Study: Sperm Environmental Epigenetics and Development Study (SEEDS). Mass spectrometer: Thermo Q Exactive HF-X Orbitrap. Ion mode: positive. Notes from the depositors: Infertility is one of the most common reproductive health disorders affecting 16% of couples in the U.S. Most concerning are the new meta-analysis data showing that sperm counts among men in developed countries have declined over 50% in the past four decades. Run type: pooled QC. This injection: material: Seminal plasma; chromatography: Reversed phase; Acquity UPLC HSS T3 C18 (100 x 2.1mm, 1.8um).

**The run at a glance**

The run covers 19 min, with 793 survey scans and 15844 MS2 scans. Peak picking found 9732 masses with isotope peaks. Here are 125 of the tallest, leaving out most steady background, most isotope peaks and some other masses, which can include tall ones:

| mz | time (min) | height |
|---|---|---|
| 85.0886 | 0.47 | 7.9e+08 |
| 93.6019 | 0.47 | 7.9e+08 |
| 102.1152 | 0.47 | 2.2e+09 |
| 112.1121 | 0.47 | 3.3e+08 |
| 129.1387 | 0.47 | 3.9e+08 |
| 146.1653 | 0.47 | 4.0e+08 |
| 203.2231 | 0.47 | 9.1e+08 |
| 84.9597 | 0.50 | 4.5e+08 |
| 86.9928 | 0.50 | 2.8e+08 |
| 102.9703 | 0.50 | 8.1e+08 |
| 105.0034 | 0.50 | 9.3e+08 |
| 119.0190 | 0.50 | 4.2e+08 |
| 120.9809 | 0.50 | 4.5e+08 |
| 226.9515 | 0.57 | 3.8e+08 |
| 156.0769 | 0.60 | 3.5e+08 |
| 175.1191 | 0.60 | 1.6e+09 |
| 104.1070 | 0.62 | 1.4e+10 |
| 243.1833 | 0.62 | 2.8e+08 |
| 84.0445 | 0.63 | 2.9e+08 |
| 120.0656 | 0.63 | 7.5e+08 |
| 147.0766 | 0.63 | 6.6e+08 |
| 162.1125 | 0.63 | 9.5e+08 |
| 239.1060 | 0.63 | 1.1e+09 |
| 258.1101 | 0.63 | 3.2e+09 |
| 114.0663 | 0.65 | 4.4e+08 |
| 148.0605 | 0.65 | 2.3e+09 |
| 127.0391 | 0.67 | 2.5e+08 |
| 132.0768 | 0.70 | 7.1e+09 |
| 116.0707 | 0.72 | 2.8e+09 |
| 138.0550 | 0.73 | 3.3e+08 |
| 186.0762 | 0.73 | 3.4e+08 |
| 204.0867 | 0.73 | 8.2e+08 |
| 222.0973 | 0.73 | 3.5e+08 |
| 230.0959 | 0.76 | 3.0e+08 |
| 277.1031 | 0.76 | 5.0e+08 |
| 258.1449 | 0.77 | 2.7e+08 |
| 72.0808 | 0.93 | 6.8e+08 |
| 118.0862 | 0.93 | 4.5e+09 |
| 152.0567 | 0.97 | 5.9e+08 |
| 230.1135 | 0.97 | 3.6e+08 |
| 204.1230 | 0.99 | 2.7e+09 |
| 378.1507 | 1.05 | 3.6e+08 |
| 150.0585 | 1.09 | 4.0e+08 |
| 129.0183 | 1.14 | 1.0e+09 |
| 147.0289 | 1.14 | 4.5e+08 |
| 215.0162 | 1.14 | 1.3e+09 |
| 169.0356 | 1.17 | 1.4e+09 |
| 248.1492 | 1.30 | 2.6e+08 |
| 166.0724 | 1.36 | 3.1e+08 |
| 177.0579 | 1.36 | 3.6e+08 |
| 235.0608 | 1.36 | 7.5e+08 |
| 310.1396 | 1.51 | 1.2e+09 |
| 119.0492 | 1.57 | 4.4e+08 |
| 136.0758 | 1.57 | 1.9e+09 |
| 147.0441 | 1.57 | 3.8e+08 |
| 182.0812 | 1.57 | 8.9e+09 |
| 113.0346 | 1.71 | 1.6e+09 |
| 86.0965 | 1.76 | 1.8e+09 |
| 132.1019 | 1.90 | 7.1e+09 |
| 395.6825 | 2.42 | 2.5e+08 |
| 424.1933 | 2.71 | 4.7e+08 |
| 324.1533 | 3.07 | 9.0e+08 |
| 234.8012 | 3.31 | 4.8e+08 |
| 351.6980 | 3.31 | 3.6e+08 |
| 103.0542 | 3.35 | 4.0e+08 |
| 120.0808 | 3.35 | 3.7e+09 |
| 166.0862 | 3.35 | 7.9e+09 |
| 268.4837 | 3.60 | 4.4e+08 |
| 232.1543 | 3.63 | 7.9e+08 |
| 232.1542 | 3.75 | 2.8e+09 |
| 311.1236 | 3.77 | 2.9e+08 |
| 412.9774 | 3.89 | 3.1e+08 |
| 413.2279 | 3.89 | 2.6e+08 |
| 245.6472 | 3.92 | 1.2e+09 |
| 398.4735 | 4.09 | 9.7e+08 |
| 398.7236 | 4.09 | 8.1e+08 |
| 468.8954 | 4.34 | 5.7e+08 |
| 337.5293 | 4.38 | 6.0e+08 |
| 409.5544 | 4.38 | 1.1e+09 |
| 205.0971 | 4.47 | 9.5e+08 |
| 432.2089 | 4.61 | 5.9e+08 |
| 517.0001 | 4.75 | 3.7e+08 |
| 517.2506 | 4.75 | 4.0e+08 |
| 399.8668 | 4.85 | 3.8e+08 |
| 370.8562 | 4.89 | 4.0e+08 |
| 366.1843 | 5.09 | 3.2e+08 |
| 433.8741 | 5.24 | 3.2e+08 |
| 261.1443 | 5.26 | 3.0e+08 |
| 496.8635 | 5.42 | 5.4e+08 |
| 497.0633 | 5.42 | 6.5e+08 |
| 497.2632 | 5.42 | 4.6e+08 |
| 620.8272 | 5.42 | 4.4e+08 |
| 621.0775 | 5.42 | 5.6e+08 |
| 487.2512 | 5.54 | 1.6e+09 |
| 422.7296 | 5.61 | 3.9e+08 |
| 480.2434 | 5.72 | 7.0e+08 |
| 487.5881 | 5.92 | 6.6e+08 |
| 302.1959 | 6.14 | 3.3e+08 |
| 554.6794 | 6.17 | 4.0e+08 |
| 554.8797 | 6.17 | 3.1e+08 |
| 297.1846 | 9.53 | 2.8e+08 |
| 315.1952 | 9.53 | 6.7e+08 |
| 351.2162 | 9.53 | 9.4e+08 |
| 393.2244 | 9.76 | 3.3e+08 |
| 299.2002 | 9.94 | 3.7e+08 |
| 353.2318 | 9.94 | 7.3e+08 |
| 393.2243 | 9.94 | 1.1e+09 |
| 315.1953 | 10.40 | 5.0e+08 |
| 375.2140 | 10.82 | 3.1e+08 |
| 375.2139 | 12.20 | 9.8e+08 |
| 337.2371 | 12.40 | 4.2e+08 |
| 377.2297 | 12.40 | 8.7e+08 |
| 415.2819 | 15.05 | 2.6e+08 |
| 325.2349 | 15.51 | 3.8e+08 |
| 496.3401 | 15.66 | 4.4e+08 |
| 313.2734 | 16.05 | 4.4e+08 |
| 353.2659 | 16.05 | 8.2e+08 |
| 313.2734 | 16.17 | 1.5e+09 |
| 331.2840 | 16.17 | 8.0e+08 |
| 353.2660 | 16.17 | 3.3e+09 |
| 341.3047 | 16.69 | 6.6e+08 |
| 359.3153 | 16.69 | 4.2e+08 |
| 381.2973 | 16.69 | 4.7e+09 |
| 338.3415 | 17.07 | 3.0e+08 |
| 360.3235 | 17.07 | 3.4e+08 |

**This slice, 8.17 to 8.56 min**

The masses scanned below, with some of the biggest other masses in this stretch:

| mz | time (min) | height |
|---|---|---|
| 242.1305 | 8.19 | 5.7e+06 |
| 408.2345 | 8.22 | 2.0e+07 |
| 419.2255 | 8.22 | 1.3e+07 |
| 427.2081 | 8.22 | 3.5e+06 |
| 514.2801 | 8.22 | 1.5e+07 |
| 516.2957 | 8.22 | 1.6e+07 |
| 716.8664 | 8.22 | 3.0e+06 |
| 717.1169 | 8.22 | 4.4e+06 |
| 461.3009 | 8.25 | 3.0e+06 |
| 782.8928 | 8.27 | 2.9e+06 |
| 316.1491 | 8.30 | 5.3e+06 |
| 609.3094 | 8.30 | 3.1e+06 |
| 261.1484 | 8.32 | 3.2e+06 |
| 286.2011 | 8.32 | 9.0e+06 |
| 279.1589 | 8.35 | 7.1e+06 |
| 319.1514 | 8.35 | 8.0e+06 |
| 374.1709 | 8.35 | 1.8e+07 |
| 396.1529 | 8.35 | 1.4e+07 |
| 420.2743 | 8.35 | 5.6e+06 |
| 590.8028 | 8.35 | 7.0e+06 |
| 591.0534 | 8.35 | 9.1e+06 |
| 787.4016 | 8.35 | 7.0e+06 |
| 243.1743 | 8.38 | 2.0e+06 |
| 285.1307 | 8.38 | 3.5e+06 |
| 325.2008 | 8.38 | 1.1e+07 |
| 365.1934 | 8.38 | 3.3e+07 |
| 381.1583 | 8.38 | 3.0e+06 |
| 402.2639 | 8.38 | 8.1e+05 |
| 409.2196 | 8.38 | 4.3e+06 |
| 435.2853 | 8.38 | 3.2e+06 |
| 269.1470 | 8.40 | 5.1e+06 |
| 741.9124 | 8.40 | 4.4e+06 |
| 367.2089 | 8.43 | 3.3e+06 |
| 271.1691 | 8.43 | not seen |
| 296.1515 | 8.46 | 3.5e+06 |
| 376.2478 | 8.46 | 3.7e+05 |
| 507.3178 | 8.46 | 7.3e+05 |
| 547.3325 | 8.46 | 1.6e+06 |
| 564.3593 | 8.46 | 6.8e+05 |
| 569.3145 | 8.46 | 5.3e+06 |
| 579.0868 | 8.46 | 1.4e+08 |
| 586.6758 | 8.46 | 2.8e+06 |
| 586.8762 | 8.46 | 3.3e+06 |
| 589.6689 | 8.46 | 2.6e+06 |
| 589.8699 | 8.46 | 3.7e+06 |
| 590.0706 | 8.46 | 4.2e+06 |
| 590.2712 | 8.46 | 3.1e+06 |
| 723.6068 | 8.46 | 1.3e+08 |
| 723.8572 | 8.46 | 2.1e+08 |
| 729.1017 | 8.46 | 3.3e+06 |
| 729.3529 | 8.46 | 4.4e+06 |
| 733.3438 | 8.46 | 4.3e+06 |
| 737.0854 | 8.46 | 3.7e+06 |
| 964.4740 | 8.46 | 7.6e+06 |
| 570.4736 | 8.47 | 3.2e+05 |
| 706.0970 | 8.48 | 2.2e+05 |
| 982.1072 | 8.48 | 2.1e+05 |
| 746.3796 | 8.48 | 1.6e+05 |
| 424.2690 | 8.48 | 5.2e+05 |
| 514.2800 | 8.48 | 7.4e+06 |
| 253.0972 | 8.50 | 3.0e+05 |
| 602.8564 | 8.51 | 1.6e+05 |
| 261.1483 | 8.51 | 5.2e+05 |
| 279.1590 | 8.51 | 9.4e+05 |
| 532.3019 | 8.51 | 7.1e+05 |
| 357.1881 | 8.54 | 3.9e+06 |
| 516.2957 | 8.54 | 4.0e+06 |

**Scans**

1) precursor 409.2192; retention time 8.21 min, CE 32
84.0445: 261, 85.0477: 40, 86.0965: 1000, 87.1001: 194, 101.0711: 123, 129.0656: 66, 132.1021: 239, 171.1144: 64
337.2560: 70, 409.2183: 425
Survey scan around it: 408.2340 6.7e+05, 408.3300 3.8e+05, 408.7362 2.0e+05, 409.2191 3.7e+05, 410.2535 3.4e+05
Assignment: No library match. Ranked ion formulas (unconfirmed): C18H29N6O5+, score 0.45. Low-mass fragments fit 132.1021 C6H14NO2+, 129.0656 C5H9N2O2+, 101.0711 C4H9N2O+, 86.0965 C5H12N+, 84.0445 C4H6NO+. Often a marker: 84.0445 (glutamate or glutamine fragment); isomers are possible.

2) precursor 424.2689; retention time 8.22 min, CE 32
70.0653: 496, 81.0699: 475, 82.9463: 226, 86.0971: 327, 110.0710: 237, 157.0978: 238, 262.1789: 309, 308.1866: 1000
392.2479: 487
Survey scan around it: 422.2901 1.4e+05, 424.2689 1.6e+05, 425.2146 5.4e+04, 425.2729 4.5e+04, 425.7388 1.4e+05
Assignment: Tentative composition C23H38NO6+. This scan alone may not settle the call. Estimated probability 0.78.
Fragment ions: 70.0653: C4H8N+; 81.0699: C6H9+; 86.0971: C5H12N+; 308.1866: C17H26NO4+

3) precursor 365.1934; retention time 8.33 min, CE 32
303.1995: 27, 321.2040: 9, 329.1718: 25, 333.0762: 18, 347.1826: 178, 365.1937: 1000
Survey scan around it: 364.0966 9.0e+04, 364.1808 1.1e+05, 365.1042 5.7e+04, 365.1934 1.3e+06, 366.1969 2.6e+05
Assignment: C18H30NaO6+; most likely C18H30O6 as [M+Na]+. No structure assigned. Estimated probability 0.96.
Fragment ions: 321.2040: C17H30NaO4+; 347.1826: C18H28NaO5+; 365.1937: precursor
Chance of each structure for C18H30O6 [M+Na]+: 0.11 2,3-Dinor-6-keto-prostaglandin F1 a, CCCCCC(O)C=CC1C(O)CC(O)C1CC(=O)CCC(=O)O; 0.89 other

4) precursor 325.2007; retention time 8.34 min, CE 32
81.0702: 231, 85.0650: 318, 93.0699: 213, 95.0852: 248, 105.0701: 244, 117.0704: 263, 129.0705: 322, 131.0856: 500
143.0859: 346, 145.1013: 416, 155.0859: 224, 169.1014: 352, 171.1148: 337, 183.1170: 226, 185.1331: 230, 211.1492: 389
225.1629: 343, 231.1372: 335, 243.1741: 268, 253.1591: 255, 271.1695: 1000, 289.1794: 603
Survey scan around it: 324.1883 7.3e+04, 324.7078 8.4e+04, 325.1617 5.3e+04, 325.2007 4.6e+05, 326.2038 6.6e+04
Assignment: The ion is C18H29O5+. Estimated probability 0.99.
Fragment ions: 81.0702: C6H9+; 85.0650: C5H9O+; 93.0699: C7H9+; 95.0852: C7H11+; 105.0701: C8H9+; 117.0704: C9H9+; 129.0705: C10H9+; 131.0856: C10H11+; 143.0859: C11H11+; 145.1013: C11H13+; 155.0859: C12H11+; 169.1014: C13H13+; 211.1492: C16H19+; 225.1629: C17H21+; 231.1372: C15H19O2+; 243.1741: C17H23O+; 253.1591: C18H21O+; 271.1695: C18H23O2+; 289.1794: C18H25O3+

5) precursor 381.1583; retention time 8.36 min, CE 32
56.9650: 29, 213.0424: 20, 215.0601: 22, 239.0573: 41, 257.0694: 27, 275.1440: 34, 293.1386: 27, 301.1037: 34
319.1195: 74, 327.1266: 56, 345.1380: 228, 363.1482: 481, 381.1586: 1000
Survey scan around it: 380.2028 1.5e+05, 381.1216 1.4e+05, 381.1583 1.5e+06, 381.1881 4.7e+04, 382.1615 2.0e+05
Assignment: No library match. No confident formula. Neutral losses: H2O to 363.1482, 2 H2O to 345.1380, 3 H2O to 327.1266.

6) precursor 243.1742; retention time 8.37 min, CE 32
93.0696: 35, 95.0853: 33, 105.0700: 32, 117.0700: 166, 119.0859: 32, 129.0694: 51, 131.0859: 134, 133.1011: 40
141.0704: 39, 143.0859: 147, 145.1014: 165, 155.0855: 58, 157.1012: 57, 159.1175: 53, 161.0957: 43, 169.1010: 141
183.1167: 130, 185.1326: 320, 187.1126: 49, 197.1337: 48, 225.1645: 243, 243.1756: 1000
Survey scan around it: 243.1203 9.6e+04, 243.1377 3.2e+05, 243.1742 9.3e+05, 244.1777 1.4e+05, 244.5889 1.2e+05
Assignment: Elutes with scan 4, which has this ion among its fragments, so it may be a piece broken off in the ion source. Going by this scan only: The ion is C17H23O+. Estimated probability 1.00.
Fragment ions: 93.0696: C7H9+; 95.0853: C7H11+; 105.0700: C8H9+; 117.0700: C9H9+; 119.0859: C9H11+; 129.0694: C10H9+; 131.0859: C10H11+; 133.1011: C10H13+; 141.0704: C11H9+; 143.0859: C11H11+; 145.1014: C11H13+; 155.0855: C12H11+; 157.1012: C12H13+; 159.1175: C12H15+; 161.0957: C11H13O+; 169.1010: C13H13+; 183.1167: C14H15+; 185.1326: C14H17+; 187.1126: C13H15O+; 225.1645: C17H21+; 243.1756: precursor

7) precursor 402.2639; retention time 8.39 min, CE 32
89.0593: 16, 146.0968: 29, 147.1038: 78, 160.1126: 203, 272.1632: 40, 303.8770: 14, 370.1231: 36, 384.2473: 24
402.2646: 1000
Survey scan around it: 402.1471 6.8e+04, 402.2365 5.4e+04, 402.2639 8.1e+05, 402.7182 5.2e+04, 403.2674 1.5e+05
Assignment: Tentative composition C24H36NO4+. This ion alone may not settle the call. Estimated probability 0.90.
Fragment ions: 146.0968: C10H12N+; 147.1038: C10H13N+•; 160.1126: C11H14N+; 402.2646: precursor

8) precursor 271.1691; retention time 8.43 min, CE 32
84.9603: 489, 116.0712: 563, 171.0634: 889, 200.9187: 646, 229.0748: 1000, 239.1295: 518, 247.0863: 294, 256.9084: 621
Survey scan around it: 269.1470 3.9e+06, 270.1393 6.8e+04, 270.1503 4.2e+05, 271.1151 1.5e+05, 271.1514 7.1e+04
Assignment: Tentative composition C18H23O2+. This scan alone may not settle the call. Much of the strong signal is not assigned to this ion.

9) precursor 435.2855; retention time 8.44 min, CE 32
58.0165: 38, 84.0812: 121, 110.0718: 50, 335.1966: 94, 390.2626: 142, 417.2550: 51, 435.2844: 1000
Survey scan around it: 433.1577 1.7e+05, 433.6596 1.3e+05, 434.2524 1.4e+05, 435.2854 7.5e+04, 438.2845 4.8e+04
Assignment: Tentative composition C24H39N2O5+. This ion alone may not settle the call. Estimated probability 0.58.
Fragment ions: 84.0812: C5H10N+; 335.1966: C18H27N2O4+; 435.2844: precursor

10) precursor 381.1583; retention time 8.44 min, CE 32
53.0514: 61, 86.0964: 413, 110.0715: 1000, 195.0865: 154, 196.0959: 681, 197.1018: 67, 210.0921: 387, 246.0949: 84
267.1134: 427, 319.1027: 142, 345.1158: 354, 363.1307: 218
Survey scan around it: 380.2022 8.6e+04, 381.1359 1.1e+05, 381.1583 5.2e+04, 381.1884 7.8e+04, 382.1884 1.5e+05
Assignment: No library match. No confident formula. Low-mass fragments fit 110.0715 C5H8N3+, 86.0964 C5H12N+. Often a marker: 110.0715 (histidine immonium), 86.0964 (leucine or isoleucine immonium); isomers are possible. The spectrum may be mixed.

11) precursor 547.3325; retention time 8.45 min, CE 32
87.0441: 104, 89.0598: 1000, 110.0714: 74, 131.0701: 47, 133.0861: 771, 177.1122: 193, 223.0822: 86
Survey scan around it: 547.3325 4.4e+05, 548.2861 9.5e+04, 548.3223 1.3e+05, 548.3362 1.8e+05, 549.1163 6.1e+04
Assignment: Likely dodecaethylene glycol, OCCOCCOCCOCCOCCOCCOCCOCCOCCOCCOCCOCCO (C24H50O13, [M+H]+). Estimated probability 0.83. Likely class: Organooxygen compounds.
Fragment ions: 87.0441: C4H7O2+; 89.0598: C4H9O2+; 131.0701: C6H11O3+; 133.0861: C6H13O3+; 177.1122: C8H17O4+; 223.0822: C8H15O7+
Chance of each structure for C24H50O13 [M+H]+: 0.83 dodecaethylene glycol, OCCOCCOCCOCCOCCOCCOCCOCCOCCOCCOCCOCCO; 0.17 other

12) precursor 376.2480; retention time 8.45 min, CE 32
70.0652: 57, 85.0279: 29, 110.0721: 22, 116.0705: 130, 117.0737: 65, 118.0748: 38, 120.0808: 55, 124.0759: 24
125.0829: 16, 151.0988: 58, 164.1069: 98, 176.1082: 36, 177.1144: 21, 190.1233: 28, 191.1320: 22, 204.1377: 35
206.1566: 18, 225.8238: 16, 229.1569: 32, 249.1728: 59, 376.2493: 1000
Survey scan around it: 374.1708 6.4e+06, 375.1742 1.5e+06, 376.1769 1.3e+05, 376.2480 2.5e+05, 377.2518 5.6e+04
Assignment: The ion is C22H34NO4+. This scan alone may not settle the call. Estimated probability 0.98.
Fragment ions: 70.0652: C4H8N+; 85.0279: C4H5O2+; 116.0705: C5H10NO2+; 120.0808: C8H10N+; 124.0759: C7H10NO+; 151.0988: C9H13NO+•; 164.1069: C10H14NO+; 190.1233: C12H16NO+; 204.1377: C13H18NO+; 249.1728: C15H23NO2+•; 376.2493: precursor

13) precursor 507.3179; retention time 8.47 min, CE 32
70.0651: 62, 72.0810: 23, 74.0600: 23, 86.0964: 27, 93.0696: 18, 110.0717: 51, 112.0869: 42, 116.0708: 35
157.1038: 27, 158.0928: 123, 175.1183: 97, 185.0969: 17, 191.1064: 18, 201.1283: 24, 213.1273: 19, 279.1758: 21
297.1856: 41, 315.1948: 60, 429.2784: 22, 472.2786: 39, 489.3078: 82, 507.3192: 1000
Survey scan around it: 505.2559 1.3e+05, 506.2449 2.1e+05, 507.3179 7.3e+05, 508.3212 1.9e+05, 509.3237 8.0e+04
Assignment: C26H43N4O6+; most likely C26H42N4O6 as [M+H]+. No structure assigned. Estimated probability 0.80.
Fragment ions: 70.0651: C4H8N+; 72.0810: C4H10N+; 74.0600: C3H8NO+; 86.0964: C5H12N+; 93.0696: C7H9+; 110.0717: C5H8N3+; 112.0869: C5H10N3+; 116.0708: C5H10NO2+; 158.0928: C6H12N3O2+; 175.1183: C6H15N4O2+; 185.0969: C13H13O+; 191.1064: C12H15O2+; 201.1283: C14H17O+; 213.1273: C15H17O+; 297.1856: C20H25O2+; 315.1948: C20H27O3+; 489.3078: C26H41N4O5+; 507.3192: precursor

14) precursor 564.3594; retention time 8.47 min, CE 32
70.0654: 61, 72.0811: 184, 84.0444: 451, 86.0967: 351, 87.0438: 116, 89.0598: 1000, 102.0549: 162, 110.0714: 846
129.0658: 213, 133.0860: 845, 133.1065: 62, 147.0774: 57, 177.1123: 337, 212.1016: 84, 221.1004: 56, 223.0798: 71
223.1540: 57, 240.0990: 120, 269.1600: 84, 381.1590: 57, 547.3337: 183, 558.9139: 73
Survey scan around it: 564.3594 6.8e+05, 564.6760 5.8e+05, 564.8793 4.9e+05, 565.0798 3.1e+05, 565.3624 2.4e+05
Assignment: Comes out with scan 11, and the two masses fit one molecule, C24H50O13, as [M+H]+ there and [M+NH4]+ here. The ion is then C24H54NO13+.
Fragment ions: 87.0438: C4H7O2+; 89.0598: C4H9O2+; 133.0860: C6H13O3+; 177.1123: C8H17O4+; 223.1540: C10H23O5+; 240.0990: C12H16O5+•; 269.1600: C11H25O7+; 547.3337: C24H51O13+

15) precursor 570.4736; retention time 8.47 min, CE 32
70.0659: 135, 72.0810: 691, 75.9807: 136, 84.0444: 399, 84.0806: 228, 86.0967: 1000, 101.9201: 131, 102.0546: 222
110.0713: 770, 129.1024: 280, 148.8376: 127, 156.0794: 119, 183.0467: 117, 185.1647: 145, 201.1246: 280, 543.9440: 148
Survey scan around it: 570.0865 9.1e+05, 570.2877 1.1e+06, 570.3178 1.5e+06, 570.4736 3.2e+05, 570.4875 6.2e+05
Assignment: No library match. No confident formula. Low-mass fragments fit 129.1024 C6H13N2O+, 110.0713 C5H8N3+, 102.0546 C4H8NO2+, 86.0967 C5H12N+, 84.0806 C5H10N+, 84.0444 C4H6NO+, 72.0810 C4H10N+. Often a marker: 110.0713 (histidine immonium), 86.0967 (leucine or isoleucine immonium), 84.0806 (lysine or pipecolate immonium); isomers are possible. The spectrum may be mixed.

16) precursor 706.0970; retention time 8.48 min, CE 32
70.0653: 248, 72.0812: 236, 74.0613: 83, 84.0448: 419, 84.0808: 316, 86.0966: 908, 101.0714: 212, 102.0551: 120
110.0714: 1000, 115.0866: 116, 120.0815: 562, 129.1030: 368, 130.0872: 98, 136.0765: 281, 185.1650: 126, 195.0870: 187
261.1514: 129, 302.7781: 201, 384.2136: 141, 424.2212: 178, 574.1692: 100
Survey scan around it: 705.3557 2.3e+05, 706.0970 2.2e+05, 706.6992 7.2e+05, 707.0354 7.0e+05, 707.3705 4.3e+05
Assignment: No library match. No confident formula. Low-mass fragments fit 120.0815 C8H10N+, 115.0866 C5H11N2O+, 110.0714 C5H8N3+, 102.0551 C4H8NO2+, 101.0714 C4H9N2O+, 86.0966 C5H12N+, 84.0808 C5H10N+, 84.0448 C4H6NO+, 72.0812 C4H10N+, 70.0653 C4H8N+. Often a marker: 120.0815 (phenylalanine immonium), 110.0714 (histidine immonium), 86.0966 (leucine or isoleucine immonium); isomers are possible. The spectrum may be mixed.

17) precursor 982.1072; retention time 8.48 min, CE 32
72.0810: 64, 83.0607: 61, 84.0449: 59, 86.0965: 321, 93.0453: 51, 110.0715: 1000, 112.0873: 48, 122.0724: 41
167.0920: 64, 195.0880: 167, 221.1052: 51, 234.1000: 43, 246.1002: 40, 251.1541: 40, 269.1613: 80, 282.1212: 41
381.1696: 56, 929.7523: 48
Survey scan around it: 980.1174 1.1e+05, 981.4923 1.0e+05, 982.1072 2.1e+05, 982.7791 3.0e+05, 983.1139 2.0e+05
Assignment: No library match. No confident formula. Low-mass fragments fit 110.0715 C5H8N3+, 93.0453 C5H5N2+, 86.0965 C5H12N+, 84.0449 C4H6NO+, 83.0607 C4H7N2+, 72.0810 C4H10N+. Often a marker: 110.0715 (histidine immonium), 86.0965 (leucine or isoleucine immonium); isomers are possible. The spectrum may be mixed.

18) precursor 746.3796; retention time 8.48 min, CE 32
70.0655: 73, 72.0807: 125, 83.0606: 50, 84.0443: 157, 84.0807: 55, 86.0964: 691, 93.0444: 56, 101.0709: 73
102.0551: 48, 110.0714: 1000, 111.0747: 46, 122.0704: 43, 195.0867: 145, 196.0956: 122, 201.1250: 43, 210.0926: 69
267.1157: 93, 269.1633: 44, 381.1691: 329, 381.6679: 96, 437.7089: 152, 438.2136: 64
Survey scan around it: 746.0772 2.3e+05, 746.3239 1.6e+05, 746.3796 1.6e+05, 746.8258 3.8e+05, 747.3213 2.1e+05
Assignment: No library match. No confident formula. Low-mass fragments fit 110.0714 C5H8N3+, 101.0709 C4H9N2O+, 93.0444 C5H5N2+, 86.0964 C5H12N+, 84.0807 C5H10N+, 84.0443 C4H6NO+, 72.0807 C4H10N+, 70.0655 C4H8N+. Often a marker: 110.0714 (histidine immonium), 86.0964 (leucine or isoleucine immonium), 84.0443 (glutamate or glutamine fragment); isomers are possible. The spectrum may be mixed.

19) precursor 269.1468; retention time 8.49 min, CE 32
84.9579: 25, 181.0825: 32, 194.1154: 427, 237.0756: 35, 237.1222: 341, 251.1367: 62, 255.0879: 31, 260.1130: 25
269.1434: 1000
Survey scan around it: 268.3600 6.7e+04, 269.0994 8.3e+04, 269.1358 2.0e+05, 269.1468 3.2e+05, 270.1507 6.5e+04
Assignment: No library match. No confident formula. Neutral losses: H2O to 251.1367, C2H5NO2 to 194.1154.

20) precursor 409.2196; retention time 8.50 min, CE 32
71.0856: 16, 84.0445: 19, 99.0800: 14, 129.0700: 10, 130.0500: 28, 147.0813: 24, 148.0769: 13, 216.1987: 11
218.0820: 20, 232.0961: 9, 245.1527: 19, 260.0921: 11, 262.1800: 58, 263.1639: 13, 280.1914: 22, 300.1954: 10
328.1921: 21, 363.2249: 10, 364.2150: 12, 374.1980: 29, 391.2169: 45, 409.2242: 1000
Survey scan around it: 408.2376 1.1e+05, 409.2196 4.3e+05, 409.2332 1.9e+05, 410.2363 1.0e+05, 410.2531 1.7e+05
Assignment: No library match. No confident formula. Low-mass fragments fit 130.0500 C5H8NO3+, 129.0700 C10H9+, 84.0445 C4H6NO+, 71.0856 C5H11+. Often a marker: 84.0445 (glutamate or glutamine fragment); isomers are possible.

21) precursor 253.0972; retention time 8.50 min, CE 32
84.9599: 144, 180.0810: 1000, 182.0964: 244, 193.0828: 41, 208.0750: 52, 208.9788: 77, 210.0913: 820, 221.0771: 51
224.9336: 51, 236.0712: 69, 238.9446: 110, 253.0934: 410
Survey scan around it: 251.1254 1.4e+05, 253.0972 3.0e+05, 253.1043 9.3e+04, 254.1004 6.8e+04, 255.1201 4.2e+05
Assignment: [M+H]+ of C15H12N2O2; best candidate, uncertain: Oxcarbazepine, NC(=O)N1c2ccccc2CC(=O)c2ccccc21. Estimated probability 0.60. Likely class: Benzazepines.
Fragment ions: 180.0810: C13H10N+; 182.0964: C13H12N+; 208.0750: C14H10NO+; 210.0913: C14H12NO+; 236.0712: C15H10NO2+
Chance of each structure for C15H12N2O2 [M+H]+: 0.60 Oxcarbazepine, NC(=O)N1c2ccccc2CC(=O)c2ccccc21; 0.19 Carbamazepine-10,11-epoxide, NC(=O)N1c2ccccc2C2OC2c2ccccc21; 0.21 other

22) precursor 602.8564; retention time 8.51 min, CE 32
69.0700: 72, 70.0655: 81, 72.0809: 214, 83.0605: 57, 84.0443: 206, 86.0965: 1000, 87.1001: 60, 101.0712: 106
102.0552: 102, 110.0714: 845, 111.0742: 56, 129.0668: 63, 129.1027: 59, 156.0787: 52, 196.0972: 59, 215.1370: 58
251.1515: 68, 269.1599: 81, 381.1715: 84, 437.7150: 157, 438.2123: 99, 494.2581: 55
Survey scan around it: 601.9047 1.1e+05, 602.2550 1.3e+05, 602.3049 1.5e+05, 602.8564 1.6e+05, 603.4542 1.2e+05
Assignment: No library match. No confident formula. Low-mass fragments fit 129.1027 C6H13N2O+, 110.0714 C5H8N3+, 102.0552 C4H8NO2+, 101.0712 C4H9N2O+, 86.0965 C5H12N+, 84.0443 C4H6NO+, 83.0605 C4H7N2+, 72.0809 C4H10N+, 70.0655 C4H8N+, 69.0700 C5H9+. Often a marker: 110.0714 (histidine immonium), 86.0965 (leucine or isoleucine immonium), 84.0443 (glutamate or glutamine fragment); isomers are possible. The spectrum may be mixed.

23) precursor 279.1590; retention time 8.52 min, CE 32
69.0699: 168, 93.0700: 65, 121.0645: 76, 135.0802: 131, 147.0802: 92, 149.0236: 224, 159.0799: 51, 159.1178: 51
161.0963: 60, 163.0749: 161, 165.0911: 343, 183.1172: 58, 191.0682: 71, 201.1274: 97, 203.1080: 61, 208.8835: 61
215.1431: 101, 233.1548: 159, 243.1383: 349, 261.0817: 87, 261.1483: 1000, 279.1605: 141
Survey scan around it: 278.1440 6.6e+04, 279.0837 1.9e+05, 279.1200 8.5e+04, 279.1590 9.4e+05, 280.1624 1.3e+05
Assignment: C16H23O4+; most likely C16H22O4 as [M+H]+. No structure assigned. Estimated probability 0.92.
Fragment ions: 69.0699: C5H9+; 93.0700: C7H9+; 121.0645: C8H9O+; 135.0802: C9H11O+; 147.0802: C10H11O+; 149.0236: C8H5O3+; 159.0799: C11H11O+; 159.1178: C12H15+; 161.0963: C11H13O+; 163.0749: C10H11O2+; 165.0911: C10H13O2+; 183.1172: C14H15+; 201.1274: C14H17O+; 215.1431: C15H19O+; 233.1548: C15H21O2+; 243.1383: C16H19O2+; 261.1483: C16H21O3+; 279.1605: precursor

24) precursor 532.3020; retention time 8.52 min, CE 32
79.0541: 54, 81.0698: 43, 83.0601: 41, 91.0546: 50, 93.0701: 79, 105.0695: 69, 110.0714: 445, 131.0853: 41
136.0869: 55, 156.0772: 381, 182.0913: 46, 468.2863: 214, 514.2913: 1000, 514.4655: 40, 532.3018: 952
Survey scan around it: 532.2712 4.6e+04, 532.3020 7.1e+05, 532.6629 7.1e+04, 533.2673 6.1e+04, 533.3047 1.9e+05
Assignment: C28H42N3O7+; most likely C28H41N3O7 as [M+H]+. No structure assigned. Estimated probability 0.93.
Fragment ions: 79.0541: C6H7+; 81.0698: C6H9+; 83.0601: C4H7N2+; 91.0546: C7H7+; 93.0701: C7H9+; 105.0695: C8H9+; 110.0714: C5H8N3+; 131.0853: C10H11+; 136.0869: C7H10N3+; 156.0772: C6H10N3O2+; 468.2863: C27H38N3O4+; 514.2913: C28H40N3O6+; 532.3018: precursor
Chance of each structure for C28H41N3O7 [M+H]+: 0.13 CCC=CCC(O)C=CC1OC(C(O)CC=CCC=CCCC(=O)NC(Cc2cnc[nH]2)C(=O)O)CC1O (in silico); 0.87 other

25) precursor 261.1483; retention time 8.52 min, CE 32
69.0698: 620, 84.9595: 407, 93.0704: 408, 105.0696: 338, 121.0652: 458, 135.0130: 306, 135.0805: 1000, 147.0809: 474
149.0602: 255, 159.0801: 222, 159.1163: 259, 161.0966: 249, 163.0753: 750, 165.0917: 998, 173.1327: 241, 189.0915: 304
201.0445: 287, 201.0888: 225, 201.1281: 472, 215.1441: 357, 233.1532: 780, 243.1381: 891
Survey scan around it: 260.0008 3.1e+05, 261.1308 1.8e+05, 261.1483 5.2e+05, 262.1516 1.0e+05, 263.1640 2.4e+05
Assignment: Elutes with scan 23, and together they fit one molecule, C16H22O4, as [M+H]+ there and [M+H-H2O]+ here. So this ion is probably C16H21O3+.
Fragment ions: 69.0698: C5H9+; 93.0704: C7H9+; 105.0696: C8H9+; 121.0652: C8H9O+; 135.0805: C9H11O+; 147.0809: C10H11O+; 149.0602: C9H9O2+; 159.0801: C11H11O+; 159.1163: C12H15+; 161.0966: C11H13O+; 163.0753: C10H11O2+; 165.0917: C10H13O2+; 173.1327: C13H17+; 189.0915: C12H13O2+; 201.1281: C14H17O+; 215.1441: C15H19O+; 233.1532: C15H21O2+; 243.1381: C16H19O2+

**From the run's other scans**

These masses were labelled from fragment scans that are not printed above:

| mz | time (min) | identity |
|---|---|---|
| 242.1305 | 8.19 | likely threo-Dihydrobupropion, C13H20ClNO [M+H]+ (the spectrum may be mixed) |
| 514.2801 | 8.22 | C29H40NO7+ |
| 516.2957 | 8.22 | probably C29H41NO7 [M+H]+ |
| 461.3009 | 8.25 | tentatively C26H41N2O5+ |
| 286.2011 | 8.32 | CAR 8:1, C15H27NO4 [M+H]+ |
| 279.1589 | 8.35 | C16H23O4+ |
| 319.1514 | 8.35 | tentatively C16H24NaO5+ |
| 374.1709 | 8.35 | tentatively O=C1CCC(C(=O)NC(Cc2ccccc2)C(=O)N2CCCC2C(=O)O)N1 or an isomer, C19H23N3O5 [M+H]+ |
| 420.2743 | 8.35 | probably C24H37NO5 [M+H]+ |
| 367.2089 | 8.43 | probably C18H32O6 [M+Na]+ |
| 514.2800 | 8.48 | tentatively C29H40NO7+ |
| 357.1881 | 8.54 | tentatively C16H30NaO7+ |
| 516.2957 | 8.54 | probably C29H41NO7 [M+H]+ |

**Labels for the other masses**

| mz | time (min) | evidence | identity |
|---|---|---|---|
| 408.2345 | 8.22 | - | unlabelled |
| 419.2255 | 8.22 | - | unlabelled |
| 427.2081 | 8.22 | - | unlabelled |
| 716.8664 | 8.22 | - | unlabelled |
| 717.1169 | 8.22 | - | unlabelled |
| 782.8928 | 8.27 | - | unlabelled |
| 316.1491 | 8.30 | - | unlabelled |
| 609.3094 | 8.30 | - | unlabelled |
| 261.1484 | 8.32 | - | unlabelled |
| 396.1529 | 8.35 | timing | probably [M+Na]+ of the molecule that gives 374.1709 (C19H23N3O5) |
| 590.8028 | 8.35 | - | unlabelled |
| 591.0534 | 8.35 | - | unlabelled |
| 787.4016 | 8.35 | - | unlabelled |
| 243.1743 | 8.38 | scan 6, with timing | C17H23O+, probably an in-source fragment of the molecule that gives 325.2008 (C18H29O5+) |
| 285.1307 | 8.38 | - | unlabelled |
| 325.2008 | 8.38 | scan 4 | C18H29O5+ |
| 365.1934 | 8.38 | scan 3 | probably C18H30O6 [M+Na]+ |
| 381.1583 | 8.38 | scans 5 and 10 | unlabelled |
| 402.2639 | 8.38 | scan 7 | tentatively C24H36NO4+ |
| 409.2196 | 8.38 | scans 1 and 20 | unlabelled |
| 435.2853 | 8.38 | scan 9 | tentatively C24H39N2O5+ |
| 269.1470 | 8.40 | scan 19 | unlabelled |
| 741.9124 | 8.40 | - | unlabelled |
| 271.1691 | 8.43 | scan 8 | tentatively C18H23O2+ (the spectrum may be mixed) (not in the survey scan, so doubtful) |
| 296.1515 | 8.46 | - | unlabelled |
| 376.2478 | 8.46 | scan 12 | probably C22H34NO4+ |
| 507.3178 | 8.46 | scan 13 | probably C26H42N4O6 [M+H]+ |
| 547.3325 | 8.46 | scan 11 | likely dodecaethylene glycol, C24H50O13 [M+H]+, usually a lab contaminant |
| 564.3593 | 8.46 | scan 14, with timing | probably [M+NH4]+ of the molecule that gives 547.3325 (likely dodecaethylene glycol), usually a lab contaminant |
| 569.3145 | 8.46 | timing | probably [M+Na]+ of the molecule that gives 547.3325 (likely dodecaethylene glycol), usually a lab contaminant |
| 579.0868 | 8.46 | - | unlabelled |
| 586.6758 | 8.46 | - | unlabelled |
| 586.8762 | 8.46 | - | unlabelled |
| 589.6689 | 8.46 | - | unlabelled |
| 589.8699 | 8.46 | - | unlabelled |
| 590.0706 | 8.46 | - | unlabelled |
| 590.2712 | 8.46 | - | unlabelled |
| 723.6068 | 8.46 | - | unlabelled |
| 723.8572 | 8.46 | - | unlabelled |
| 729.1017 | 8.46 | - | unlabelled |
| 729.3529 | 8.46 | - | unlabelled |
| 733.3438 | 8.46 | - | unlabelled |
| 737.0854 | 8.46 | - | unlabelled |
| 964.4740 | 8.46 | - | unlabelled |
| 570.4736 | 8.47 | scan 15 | unlabelled |
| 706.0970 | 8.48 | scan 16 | unlabelled |
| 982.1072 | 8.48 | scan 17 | unlabelled |
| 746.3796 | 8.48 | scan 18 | unlabelled |
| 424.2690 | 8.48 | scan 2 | tentatively C23H38NO6+ |
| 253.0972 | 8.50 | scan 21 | tentatively Oxcarbazepine, C15H12N2O2 [M+H]+ |
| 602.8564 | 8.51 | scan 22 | unlabelled |
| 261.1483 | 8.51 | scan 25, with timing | probably [M+H-H2O]+ of the molecule that gives 279.1590 (C16H22O4) |
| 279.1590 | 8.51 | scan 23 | probably C16H22O4 [M+H]+ |
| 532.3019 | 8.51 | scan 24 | probably C28H41N3O7 [M+H]+ |

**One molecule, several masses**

- At 8.35 min, 2 masses probably come from one molecule, tentatively O=C1CCC(C(=O)NC(Cc2ccccc2)C(=O)N2CCCC2C(=O)O)N1 or an isomer (C19H23N3O5): 374.1709 [M+H]+ and 396.1529 [M+Na]+.
- At 8.46 min, 3 masses probably come from one molecule, likely dodecaethylene glycol (C24H50O13), usually a lab contaminant: 547.3325 [M+H]+, 569.3145 [M+Na]+ and 564.3593 [M+NH4]+.
- At 8.51 min, 2 masses probably come from one molecule, C16H22O4: 279.1590 [M+H]+ and 261.1483 [M+H-H2O]+.